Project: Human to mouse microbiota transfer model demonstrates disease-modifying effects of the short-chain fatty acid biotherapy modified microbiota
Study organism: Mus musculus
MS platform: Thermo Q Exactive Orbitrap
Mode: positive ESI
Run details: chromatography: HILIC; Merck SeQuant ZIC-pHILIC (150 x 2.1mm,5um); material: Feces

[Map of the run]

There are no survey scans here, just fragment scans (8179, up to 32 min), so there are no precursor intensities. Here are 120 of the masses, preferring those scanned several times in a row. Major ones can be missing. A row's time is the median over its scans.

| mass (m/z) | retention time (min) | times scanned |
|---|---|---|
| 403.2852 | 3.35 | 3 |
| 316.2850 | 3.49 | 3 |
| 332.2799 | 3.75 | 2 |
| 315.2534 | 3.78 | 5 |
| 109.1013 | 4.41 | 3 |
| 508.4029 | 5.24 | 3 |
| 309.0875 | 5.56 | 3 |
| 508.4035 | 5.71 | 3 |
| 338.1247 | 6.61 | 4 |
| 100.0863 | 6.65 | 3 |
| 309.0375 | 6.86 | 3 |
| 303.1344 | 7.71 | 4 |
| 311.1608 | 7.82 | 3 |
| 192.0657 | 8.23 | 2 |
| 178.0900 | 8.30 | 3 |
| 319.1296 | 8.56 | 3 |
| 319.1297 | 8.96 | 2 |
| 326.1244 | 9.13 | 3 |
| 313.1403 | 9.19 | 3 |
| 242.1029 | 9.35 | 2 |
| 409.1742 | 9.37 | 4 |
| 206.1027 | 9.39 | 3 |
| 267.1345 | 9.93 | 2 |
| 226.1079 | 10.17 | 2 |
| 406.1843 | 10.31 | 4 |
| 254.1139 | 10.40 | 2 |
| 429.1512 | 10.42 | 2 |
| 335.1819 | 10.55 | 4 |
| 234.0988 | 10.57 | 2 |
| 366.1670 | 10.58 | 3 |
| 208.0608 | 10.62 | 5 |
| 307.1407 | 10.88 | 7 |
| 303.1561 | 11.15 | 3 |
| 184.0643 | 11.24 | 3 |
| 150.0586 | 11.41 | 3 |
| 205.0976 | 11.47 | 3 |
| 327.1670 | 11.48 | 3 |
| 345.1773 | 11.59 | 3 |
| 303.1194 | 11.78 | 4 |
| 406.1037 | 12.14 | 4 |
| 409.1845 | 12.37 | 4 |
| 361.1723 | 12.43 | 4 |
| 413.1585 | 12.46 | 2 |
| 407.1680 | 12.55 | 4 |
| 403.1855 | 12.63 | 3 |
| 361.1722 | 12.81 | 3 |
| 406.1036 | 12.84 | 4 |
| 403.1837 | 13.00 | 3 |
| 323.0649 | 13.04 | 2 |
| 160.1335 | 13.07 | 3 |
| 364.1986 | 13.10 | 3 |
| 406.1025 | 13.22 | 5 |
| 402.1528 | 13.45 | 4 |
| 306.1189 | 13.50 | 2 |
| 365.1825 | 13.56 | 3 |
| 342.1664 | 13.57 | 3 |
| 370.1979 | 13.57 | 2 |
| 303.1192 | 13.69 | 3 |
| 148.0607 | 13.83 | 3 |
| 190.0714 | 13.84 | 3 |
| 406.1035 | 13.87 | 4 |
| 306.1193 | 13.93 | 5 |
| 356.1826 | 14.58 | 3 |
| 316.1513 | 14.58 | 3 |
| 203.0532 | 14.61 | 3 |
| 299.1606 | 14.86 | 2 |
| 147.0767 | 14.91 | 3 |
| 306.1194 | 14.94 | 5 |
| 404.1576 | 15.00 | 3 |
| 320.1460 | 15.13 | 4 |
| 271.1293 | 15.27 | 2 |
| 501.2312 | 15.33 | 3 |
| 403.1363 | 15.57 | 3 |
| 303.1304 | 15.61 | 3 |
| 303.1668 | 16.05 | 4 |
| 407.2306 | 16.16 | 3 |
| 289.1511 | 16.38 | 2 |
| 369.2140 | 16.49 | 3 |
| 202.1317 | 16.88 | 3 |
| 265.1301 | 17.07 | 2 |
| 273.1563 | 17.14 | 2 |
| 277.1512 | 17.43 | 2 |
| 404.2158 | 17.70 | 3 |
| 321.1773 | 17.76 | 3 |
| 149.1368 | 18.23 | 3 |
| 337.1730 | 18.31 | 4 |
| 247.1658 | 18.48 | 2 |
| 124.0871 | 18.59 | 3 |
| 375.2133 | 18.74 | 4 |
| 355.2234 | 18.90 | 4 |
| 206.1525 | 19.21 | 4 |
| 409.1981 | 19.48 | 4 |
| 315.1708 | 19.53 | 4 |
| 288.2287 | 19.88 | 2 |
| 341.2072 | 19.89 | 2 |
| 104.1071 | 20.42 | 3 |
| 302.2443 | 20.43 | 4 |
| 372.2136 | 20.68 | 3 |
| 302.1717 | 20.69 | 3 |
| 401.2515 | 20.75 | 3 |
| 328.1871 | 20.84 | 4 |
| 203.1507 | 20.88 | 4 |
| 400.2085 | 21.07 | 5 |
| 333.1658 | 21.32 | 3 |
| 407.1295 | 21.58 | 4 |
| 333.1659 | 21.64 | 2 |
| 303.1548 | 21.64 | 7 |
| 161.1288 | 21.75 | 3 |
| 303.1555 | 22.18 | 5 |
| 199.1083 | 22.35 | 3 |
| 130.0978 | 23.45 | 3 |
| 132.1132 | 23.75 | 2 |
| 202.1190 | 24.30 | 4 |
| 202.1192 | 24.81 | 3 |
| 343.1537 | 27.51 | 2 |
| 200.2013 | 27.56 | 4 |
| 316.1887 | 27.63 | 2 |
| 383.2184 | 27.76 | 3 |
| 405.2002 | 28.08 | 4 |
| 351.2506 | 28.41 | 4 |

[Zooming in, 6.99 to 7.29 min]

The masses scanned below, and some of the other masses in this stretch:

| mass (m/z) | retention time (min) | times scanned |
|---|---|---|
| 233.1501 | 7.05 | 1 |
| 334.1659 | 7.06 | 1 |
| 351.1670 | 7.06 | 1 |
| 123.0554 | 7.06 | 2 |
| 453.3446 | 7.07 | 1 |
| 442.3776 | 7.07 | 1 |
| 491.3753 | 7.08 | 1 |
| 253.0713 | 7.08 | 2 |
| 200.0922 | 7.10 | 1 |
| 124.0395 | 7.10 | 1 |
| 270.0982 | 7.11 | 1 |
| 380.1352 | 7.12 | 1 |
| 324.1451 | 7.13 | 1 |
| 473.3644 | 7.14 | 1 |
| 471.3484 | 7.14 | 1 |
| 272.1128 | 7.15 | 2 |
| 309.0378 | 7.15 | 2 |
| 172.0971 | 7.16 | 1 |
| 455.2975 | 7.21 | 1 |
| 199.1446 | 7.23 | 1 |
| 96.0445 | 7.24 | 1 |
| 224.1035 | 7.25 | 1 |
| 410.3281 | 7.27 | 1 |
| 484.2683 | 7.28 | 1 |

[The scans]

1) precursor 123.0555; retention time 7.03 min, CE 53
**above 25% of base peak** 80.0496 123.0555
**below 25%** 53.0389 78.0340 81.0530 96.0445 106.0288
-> Nicotinamide, C6H6N2O, [M+H]+, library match (level 2). SMILES c1ncccc1C(N)=O. Belongs to Organoheterocyclic compounds > Pyridines and derivatives.
Peak formulas, by exact mass: m/z 53.0389 C4H5+ (C2H2N2O lost); m/z 78.0340 C5H4N+ (CH3NO lost); m/z 80.0496 C5H6N+ (HNCO lost); m/z 96.0445 C5H6NO+ (HCN lost); m/z 106.0288 C6H4NO+ (NH3 lost); m/z 123.0555 precursor

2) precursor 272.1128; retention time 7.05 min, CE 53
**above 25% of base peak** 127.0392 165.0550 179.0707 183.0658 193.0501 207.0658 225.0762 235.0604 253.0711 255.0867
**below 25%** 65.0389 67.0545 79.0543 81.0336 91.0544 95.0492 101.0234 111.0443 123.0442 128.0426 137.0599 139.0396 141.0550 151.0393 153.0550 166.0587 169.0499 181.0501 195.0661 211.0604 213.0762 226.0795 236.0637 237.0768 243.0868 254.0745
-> Formula candidates: C12H18NO6+ 0.81. Assuming C12H18NO6+: assigned ions: 255.0867 C12H15O6+, 243.0868 C11H15O6+, 237.0768 C12H13O5+, 225.0762 C11H13O5+, 213.0762 C10H13O5+, 211.0604 C10H11O5+, 207.0658 C11H11O4+, 195.0661 C10H11O4+, 193.0501 C10H9O4+, 183.0658 C9H11O4+, 181.0501 C9H9O4+, 179.0707 C10H11O3+, 169.0499 C8H9O4+, 165.0550 C9H9O3+, 153.0550 C8H9O3+, 151.0393 C8H7O3+, 141.0550 C7H9O3+, 139.0396 C7H7O3+, 137.0599 C8H9O2+, 127.0392 C6H7O3+, 123.0442 C7H7O2+, 111.0443 C6H7O2+, 101.0234 C4H5O3+, 95.0492 C6H7O+, 91.0544 C7H7+, 81.0336 C5H5O+, 79.0543 C6H7+, 67.0545 C5H7+, 65.0389 C5H5+. The spectrum may be mixed.

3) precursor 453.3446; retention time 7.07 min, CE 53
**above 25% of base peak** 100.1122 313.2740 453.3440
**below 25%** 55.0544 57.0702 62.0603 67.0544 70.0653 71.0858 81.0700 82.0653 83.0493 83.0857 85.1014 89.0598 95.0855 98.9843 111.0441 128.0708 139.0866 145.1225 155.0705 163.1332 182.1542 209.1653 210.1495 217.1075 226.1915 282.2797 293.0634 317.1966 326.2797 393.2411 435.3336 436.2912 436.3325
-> Ion formula probably C24H45N4O4+.
Peak formulas, by exact mass: m/z 55.0544 C4H7+; m/z 57.0702 C4H9+; m/z 62.0603 C2H8NO+; m/z 67.0544 C5H7+; m/z 70.0653 C4H8N+; m/z 71.0858 C5H11+; m/z 81.0700 C6H9+; m/z 82.0653 C5H8N+; m/z 83.0493 C5H7O+; m/z 83.0857 C6H11+; m/z 85.1014 C6H13+; m/z 95.0855 C7H11+; m/z 100.1122 C6H14N+; m/z 111.0441 C6H7O2+; m/z 128.0708 C6H10NO2+; m/z 139.0866 C7H11N2O+; m/z 145.1225 C8H17O2+; m/z 155.0705 C8H11O3+; m/z 163.1332 C8H19O3+; m/z 182.1542 C11H20NO+; m/z 209.1653 C12H21N2O+; m/z 210.1495 C12H20NO2+; m/z 226.1915 C12H24N3O+; m/z 282.2797 C18H36NO+; m/z 313.2740 C19H37O3+; m/z 326.2797 C18H36N3O2+; m/z 435.3336 C24H43N4O3+ (H2O lost); m/z 453.3440 precursor

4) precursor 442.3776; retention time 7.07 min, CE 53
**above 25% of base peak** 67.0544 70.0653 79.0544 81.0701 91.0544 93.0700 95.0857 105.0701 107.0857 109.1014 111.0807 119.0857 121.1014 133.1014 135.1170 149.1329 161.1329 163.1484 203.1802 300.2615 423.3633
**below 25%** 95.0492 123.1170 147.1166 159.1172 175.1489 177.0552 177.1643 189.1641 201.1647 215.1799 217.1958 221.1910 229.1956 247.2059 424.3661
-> By mass alone: 163.1484 C12H19+, 161.1329 C12H17+, 159.1172 C12H15+, 149.1329 C11H17+, 147.1166 C11H15+, 135.1170 C10H15+, 133.1014 C10H13+, 123.1170 C9H15+, 121.1014 C9H13+, 119.0857 C9H11+, 111.0807 C7H11O+, 109.1014 C8H13+, 107.0857 C8H11+, 105.0701 C8H9+, 95.0857 C7H11+, 95.0492 C6H7O+, 93.0700 C7H9+, 91.0544 C7H7+, 81.0701 C6H9+, 79.0544 C6H7+, 70.0653 C4H8N+, 67.0544 C5H7+. Often a marker: 91.0544 (benzyl or tropylium), 70.0653 (proline immonium); isomers are possible.

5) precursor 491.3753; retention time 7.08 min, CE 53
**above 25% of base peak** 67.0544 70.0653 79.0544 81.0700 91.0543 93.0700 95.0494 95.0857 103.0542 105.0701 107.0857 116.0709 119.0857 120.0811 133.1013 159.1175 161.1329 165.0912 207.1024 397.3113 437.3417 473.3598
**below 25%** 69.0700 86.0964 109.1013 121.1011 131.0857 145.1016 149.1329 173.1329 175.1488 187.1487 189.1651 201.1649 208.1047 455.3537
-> Losses from the precursor: 2 H2O to 455.3537. By mass alone: 173.1329 C13H17+, 161.1329 C12H17+, 159.1175 C12H15+, 149.1329 C11H17+, 145.1016 C11H13+, 133.1013 C10H13+, 131.0857 C10H11+, 121.1011 C9H13+, 120.0811 C8H10N+, 119.0857 C9H11+, 116.0709 C5H10NO2+, 109.1013 C8H13+, 107.0857 C8H11+, 105.0701 C8H9+, 103.0542 C8H7+, 95.0857 C7H11+, 95.0494 C6H7O+, 93.0700 C7H9+, 91.0543 C7H7+, 86.0964 C5H12N+, 81.0700 C6H9+, 79.0544 C6H7+, 70.0653 C4H8N+, 69.0700 C5H9+, 67.0544 C5H7+. Often a marker: 120.0811 (phenylalanine immonium), 91.0543 (benzyl or tropylium), 86.0964 (leucine or isoleucine immonium); isomers are possible.

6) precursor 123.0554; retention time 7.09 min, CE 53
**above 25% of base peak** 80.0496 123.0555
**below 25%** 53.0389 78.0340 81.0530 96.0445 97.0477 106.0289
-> [M+H]+ of Nicotinamide (C6H6N2O); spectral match. NC(=O)c1cccnc1. (Pyridines and derivatives).
Peak formulas, by exact mass: m/z 53.0389 C4H5+ (C2H2N2O lost); m/z 78.0340 C5H4N+ (CH3NO lost); m/z 80.0496 C5H6N+ (HNCO lost); m/z 96.0445 C5H6NO+ (HCN lost); m/z 106.0289 C6H4NO+ (NH3 lost); m/z 123.0555 precursor

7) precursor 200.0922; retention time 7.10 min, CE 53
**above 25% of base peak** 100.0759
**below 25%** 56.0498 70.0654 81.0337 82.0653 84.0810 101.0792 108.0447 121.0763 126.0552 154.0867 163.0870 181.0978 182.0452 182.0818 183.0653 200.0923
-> Ion formula C9H14NO4+; adduct and structure open.
Peak formulas, by exact mass: m/z 70.0654 C4H8N+; m/z 81.0337 C5H5O+; m/z 100.0759 C5H10NO+; m/z 154.0867 C8H12NO2+ (CH2O2 lost); m/z 182.0818 C9H12NO3+ (H2O lost); m/z 200.0923 precursor

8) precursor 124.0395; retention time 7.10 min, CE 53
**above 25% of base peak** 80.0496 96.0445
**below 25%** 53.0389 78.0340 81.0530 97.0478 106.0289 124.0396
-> Neutral formula C6H5NO2 ([M+H]+); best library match nicotinic acid, SMILES O=C(O)c1cccnc1. The spectrum does not separate it from Isonicotinic acid (O=C(O)c1ccncc1). Compound class: Organoheterocyclic compounds > Pyridines and derivatives.
Peak formulas, by exact mass: m/z 53.0389 C4H5+ (C2HNO2 lost); m/z 78.0340 C5H4N+ (CH2O2 lost); m/z 80.0496 C5H6N+ (CO2 lost); m/z 96.0445 C5H6NO+ (CO lost); m/z 124.0396 precursor

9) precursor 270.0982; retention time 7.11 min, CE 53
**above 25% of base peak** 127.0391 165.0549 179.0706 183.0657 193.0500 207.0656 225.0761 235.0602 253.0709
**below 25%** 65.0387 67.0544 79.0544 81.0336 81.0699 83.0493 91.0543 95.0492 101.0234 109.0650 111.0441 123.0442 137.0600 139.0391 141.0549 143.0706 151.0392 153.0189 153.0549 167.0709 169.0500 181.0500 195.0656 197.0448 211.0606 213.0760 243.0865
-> Ion formula C12H16NO6+; adduct and structure open. Another ion of the same compound would help confirm this.
Peak formulas, by exact mass: m/z 65.0387 C5H5+; m/z 67.0544 C5H7+; m/z 79.0544 C6H7+; m/z 81.0336 C5H5O+; m/z 83.0493 C5H7O+; m/z 91.0543 C7H7+; m/z 95.0492 C6H7O+; m/z 101.0234 C4H5O3+; m/z 109.0650 C7H9O+; m/z 111.0441 C6H7O2+; m/z 123.0442 C7H7O2+; m/z 127.0391 C6H7O3+; m/z 137.0600 C8H9O2+; m/z 139.0391 C7H7O3+; m/z 141.0549 C7H9O3+; m/z 151.0392 C8H7O3+; m/z 153.0549 C8H9O3+; m/z 165.0549 C9H9O3+; m/z 167.0709 C9H11O3+; m/z 169.0500 C8H9O4+; m/z 179.0706 C10H11O3+ (C2H5NO3 lost); m/z 181.0500 C9H9O4+ (C3H7NO2 lost); m/z 183.0657 C9H11O4+ (C3H5NO2 lost); m/z 193.0500 C10H9O4+ (C2H7NO2 lost); m/z 195.0656 C10H11O4+ (C2H5NO2 lost); m/z 197.0448 C9H9O5+ (C3H7NO lost); m/z 207.0656 C11H11O4+ (CH5NO2 lost); m/z 211.0606 C10H11O5+ (C2H5NO lost); m/z 213.0760 C10H13O5+ (C2H3NO lost); m/z 225.0761 C11H13O5+ (CH3NO lost); m/z 235.0602 C12H11O5+ (H2O + NH3 lost); m/z 243.0865 C11H15O6+ (HCN lost); m/z 253.0709 C12H13O6+ (NH3 lost)

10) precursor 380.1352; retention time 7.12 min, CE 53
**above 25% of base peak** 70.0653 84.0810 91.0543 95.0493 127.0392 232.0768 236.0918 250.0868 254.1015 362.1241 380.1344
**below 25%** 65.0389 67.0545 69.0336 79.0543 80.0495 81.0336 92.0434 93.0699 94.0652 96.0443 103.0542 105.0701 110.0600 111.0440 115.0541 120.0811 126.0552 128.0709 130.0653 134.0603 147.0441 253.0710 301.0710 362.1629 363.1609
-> Ion formula probably C18H22NO8+.
Peak formulas, by exact mass: m/z 65.0389 C5H5+; m/z 67.0545 C5H7+; m/z 69.0336 C4H5O+; m/z 70.0653 C4H8N+; m/z 79.0543 C6H7+; m/z 80.0495 C5H6N+; m/z 81.0336 C5H5O+; m/z 84.0810 C5H10N+; m/z 91.0543 C7H7+; m/z 93.0699 C7H9+; m/z 94.0652 C6H8N+; m/z 95.0493 C6H7O+; m/z 96.0443 C5H6NO+; m/z 103.0542 C8H7+; m/z 105.0701 C8H9+; m/z 110.0600 C6H8NO+; m/z 111.0440 C6H7O2+; m/z 115.0541 C9H7+; m/z 120.0811 C8H10N+; m/z 126.0552 C6H8NO2+; m/z 127.0392 C6H7O3+; m/z 128.0709 C6H10NO2+; m/z 130.0653 C9H8N+; m/z 134.0603 C8H8NO+; m/z 147.0441 C9H7O2+; m/z 232.0768 C16H10NO+; m/z 236.0918 C12H14NO4+; m/z 250.0868 C16H12NO2+; m/z 253.0710 C12H13O6+; m/z 301.0710 C16H13O6+; m/z 362.1241 C18H20NO7+ (H2O lost); m/z 380.1344 precursor

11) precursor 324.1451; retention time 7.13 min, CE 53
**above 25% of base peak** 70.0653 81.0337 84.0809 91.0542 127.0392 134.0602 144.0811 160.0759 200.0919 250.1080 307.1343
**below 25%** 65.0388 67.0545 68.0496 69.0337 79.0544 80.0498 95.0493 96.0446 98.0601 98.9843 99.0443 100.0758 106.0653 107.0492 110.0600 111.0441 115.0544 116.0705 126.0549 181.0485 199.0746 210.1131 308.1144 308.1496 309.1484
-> Ion formula probably C16H22NO6+. Another ion of the same compound would help confirm this. The spectrum may be mixed.
Peak formulas, by exact mass: m/z 65.0388 C5H5+; m/z 67.0545 C5H7+; m/z 68.0496 C4H6N+; m/z 69.0337 C4H5O+; m/z 70.0653 C4H8N+; m/z 79.0544 C6H7+; m/z 80.0498 C5H6N+; m/z 81.0337 C5H5O+; m/z 84.0809 C5H10N+; m/z 91.0542 C7H7+; m/z 95.0493 C6H7O+; m/z 96.0446 C5H6NO+; m/z 98.0601 C5H8NO+; m/z 99.0443 C5H7O2+; m/z 100.0758 C5H10NO+; m/z 106.0653 C7H8N+; m/z 107.0492 C7H7O+; m/z 110.0600 C6H8NO+; m/z 111.0441 C6H7O2+; m/z 115.0544 C9H7+; m/z 116.0705 C5H10NO2+; m/z 126.0549 C6H8NO2+; m/z 127.0392 C6H7O3+; m/z 134.0602 C8H8NO+; m/z 144.0811 C10H10N+; m/z 160.0759 C10H10NO+; m/z 200.0919 C9H14NO4+; m/z 210.1131 C11H16NO3+; m/z 250.1080 C13H16NO4+ (C3H6O2 lost); m/z 308.1144 C15H18NO6+ (CH4 lost)

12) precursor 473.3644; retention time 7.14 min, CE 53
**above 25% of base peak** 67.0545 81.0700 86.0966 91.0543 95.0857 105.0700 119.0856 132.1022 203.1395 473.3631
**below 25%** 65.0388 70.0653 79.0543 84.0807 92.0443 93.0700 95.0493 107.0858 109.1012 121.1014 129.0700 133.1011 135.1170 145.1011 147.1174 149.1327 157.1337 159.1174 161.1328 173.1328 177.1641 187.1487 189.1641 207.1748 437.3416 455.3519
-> By mass alone: 173.1328 C13H17+, 161.1328 C12H17+, 159.1174 C12H15+, 157.1337 C8H17N2O+, 149.1327 C11H17+, 147.1174 C11H15+, 145.1011 C11H13+, 135.1170 C10H15+, 133.1011 C10H13+, 132.1022 C6H14NO2+, 129.0700 C10H9+, 121.1014 C9H13+, 119.0856 C9H11+, 109.1012 C8H13+, 107.0858 C8H11+, 105.0700 C8H9+, 95.0857 C7H11+, 95.0493 C6H7O+, 93.0700 C7H9+, 91.0543 C7H7+, 86.0966 C5H12N+, 84.0807 C5H10N+, 81.0700 C6H9+, 79.0543 C6H7+, 70.0653 C4H8N+, 67.0545 C5H7+, 65.0388 C5H5+. Often a marker: 91.0543 (benzyl or tropylium), 86.0966 (leucine or isoleucine immonium), 70.0653 (proline immonium); isomers are possible.

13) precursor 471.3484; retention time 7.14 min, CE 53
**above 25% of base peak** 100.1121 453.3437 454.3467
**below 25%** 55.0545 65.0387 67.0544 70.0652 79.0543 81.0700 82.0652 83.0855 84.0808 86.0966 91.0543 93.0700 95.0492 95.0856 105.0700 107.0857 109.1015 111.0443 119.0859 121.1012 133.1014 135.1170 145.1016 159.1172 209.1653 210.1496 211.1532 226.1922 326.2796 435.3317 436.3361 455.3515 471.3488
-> By mass alone: 135.1170 C10H15+, 119.0859 C9H11+, 109.1015 C8H13+, 107.0857 C8H11+, 105.0700 C8H9+, 100.1121 C6H14N+, 95.0856 C7H11+, 95.0492 C6H7O+, 93.0700 C7H9+, 91.0543 C7H7+, 86.0966 C5H12N+, 83.0855 C6H11+, 81.0700 C6H9+, 79.0543 C6H7+, 70.0652 C4H8N+, 67.0544 C5H7+, 55.0545 C4H7+. Often a marker: 91.0543 (benzyl or tropylium); isomers are possible.

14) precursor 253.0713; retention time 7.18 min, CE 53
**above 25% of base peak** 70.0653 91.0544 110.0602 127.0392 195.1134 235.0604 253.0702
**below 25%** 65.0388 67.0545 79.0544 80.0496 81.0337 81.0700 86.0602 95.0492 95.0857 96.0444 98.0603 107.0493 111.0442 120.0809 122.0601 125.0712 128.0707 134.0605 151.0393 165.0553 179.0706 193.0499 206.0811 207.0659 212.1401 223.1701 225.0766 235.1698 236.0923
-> Losses from the precursor: H2O to 235.0604. By mass alone: 127.0392 C6H7O3+, 122.0601 C7H8NO+, 111.0442 C6H7O2+, 110.0602 C6H8NO+, 107.0493 C7H7O+, 98.0603 C5H8NO+, 96.0444 C5H6NO+, 95.0857 C7H11+, 95.0492 C6H7O+, 91.0544 C7H7+, 86.0602 C4H8NO+, 81.0700 C6H9+, 81.0337 C5H5O+, 80.0496 C5H6N+, 79.0544 C6H7+, 70.0653 C4H8N+, 67.0545 C5H7+, 65.0388 C5H5+. Often a marker: 91.0544 (benzyl or tropylium), 70.0653 (proline immonium); isomers are possible. The spectrum may be mixed.

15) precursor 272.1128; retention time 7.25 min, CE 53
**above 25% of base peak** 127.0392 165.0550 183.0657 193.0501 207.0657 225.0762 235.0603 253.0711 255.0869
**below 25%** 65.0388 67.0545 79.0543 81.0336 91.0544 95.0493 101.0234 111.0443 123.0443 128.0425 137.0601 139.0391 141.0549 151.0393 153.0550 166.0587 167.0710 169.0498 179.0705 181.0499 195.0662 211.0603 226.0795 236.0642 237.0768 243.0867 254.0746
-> Formula candidates: C12H18NO6+ 0.83. Assuming C12H18NO6+: fragments: 255.0869 C12H15O6+, 243.0867 C11H15O6+, 237.0768 C12H13O5+, 225.0762 C11H13O5+, 211.0603 C10H11O5+, 207.0657 C11H11O4+, 195.0662 C10H11O4+, 193.0501 C10H9O4+, 183.0657 C9H11O4+, 181.0499 C9H9O4+, 179.0705 C10H11O3+, 169.0498 C8H9O4+, 167.0710 C9H11O3+, 165.0550 C9H9O3+, 153.0550 C8H9O3+, 151.0393 C8H7O3+, 141.0549 C7H9O3+, 139.0391 C7H7O3+, 137.0601 C8H9O2+, 127.0392 C6H7O3+, 123.0443 C7H7O2+, 111.0443 C6H7O2+, 101.0234 C4H5O3+, 95.0493 C6H7O+, 91.0544 C7H7+, 81.0336 C5H5O+, 79.0543 C6H7+, 67.0545 C5H7+, 65.0388 C5H5+. The spectrum may be mixed.

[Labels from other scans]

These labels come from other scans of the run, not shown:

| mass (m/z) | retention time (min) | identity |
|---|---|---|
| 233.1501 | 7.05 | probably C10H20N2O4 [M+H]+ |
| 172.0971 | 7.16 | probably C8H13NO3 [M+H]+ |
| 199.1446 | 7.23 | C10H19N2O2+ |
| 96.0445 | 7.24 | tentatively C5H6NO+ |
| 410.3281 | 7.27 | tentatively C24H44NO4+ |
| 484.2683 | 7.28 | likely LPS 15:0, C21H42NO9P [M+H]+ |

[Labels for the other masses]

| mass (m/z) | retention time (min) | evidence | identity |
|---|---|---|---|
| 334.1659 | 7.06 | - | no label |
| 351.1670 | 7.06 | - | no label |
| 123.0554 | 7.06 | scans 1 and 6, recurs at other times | putatively Nicotinamide, C6H6N2O [M+H]+ (perhaps background, or a peak's tail) |
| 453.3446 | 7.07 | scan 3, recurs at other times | tentatively C24H45N4O4+ (perhaps background, or a peak's tail) |
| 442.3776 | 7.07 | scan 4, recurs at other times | no label (perhaps background, or a peak's tail) |
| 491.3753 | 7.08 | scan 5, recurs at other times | no label (perhaps background, or a peak's tail) |
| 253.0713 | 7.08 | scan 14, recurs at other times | no label (perhaps background, or a peak's tail) |
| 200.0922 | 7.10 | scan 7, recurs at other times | C9H14NO4+ (perhaps background, or a peak's tail) |
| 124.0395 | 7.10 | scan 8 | putatively nicotinic acid or an isomer, C6H5NO2 [M+H]+ |
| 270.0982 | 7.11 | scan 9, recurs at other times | probably C12H16NO6+ (perhaps background, or a peak's tail) |
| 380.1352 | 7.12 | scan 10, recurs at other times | tentatively C18H22NO8+ (perhaps background, or a peak's tail) |
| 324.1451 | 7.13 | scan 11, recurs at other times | tentatively C16H22NO6+ (the spectrum may be mixed) (perhaps background, or a peak's tail) |
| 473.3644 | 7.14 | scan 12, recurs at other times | no label (perhaps background, or a peak's tail) |
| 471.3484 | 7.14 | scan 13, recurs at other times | no label (perhaps background, or a peak's tail) |
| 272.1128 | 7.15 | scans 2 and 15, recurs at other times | no label (perhaps background, or a peak's tail) |
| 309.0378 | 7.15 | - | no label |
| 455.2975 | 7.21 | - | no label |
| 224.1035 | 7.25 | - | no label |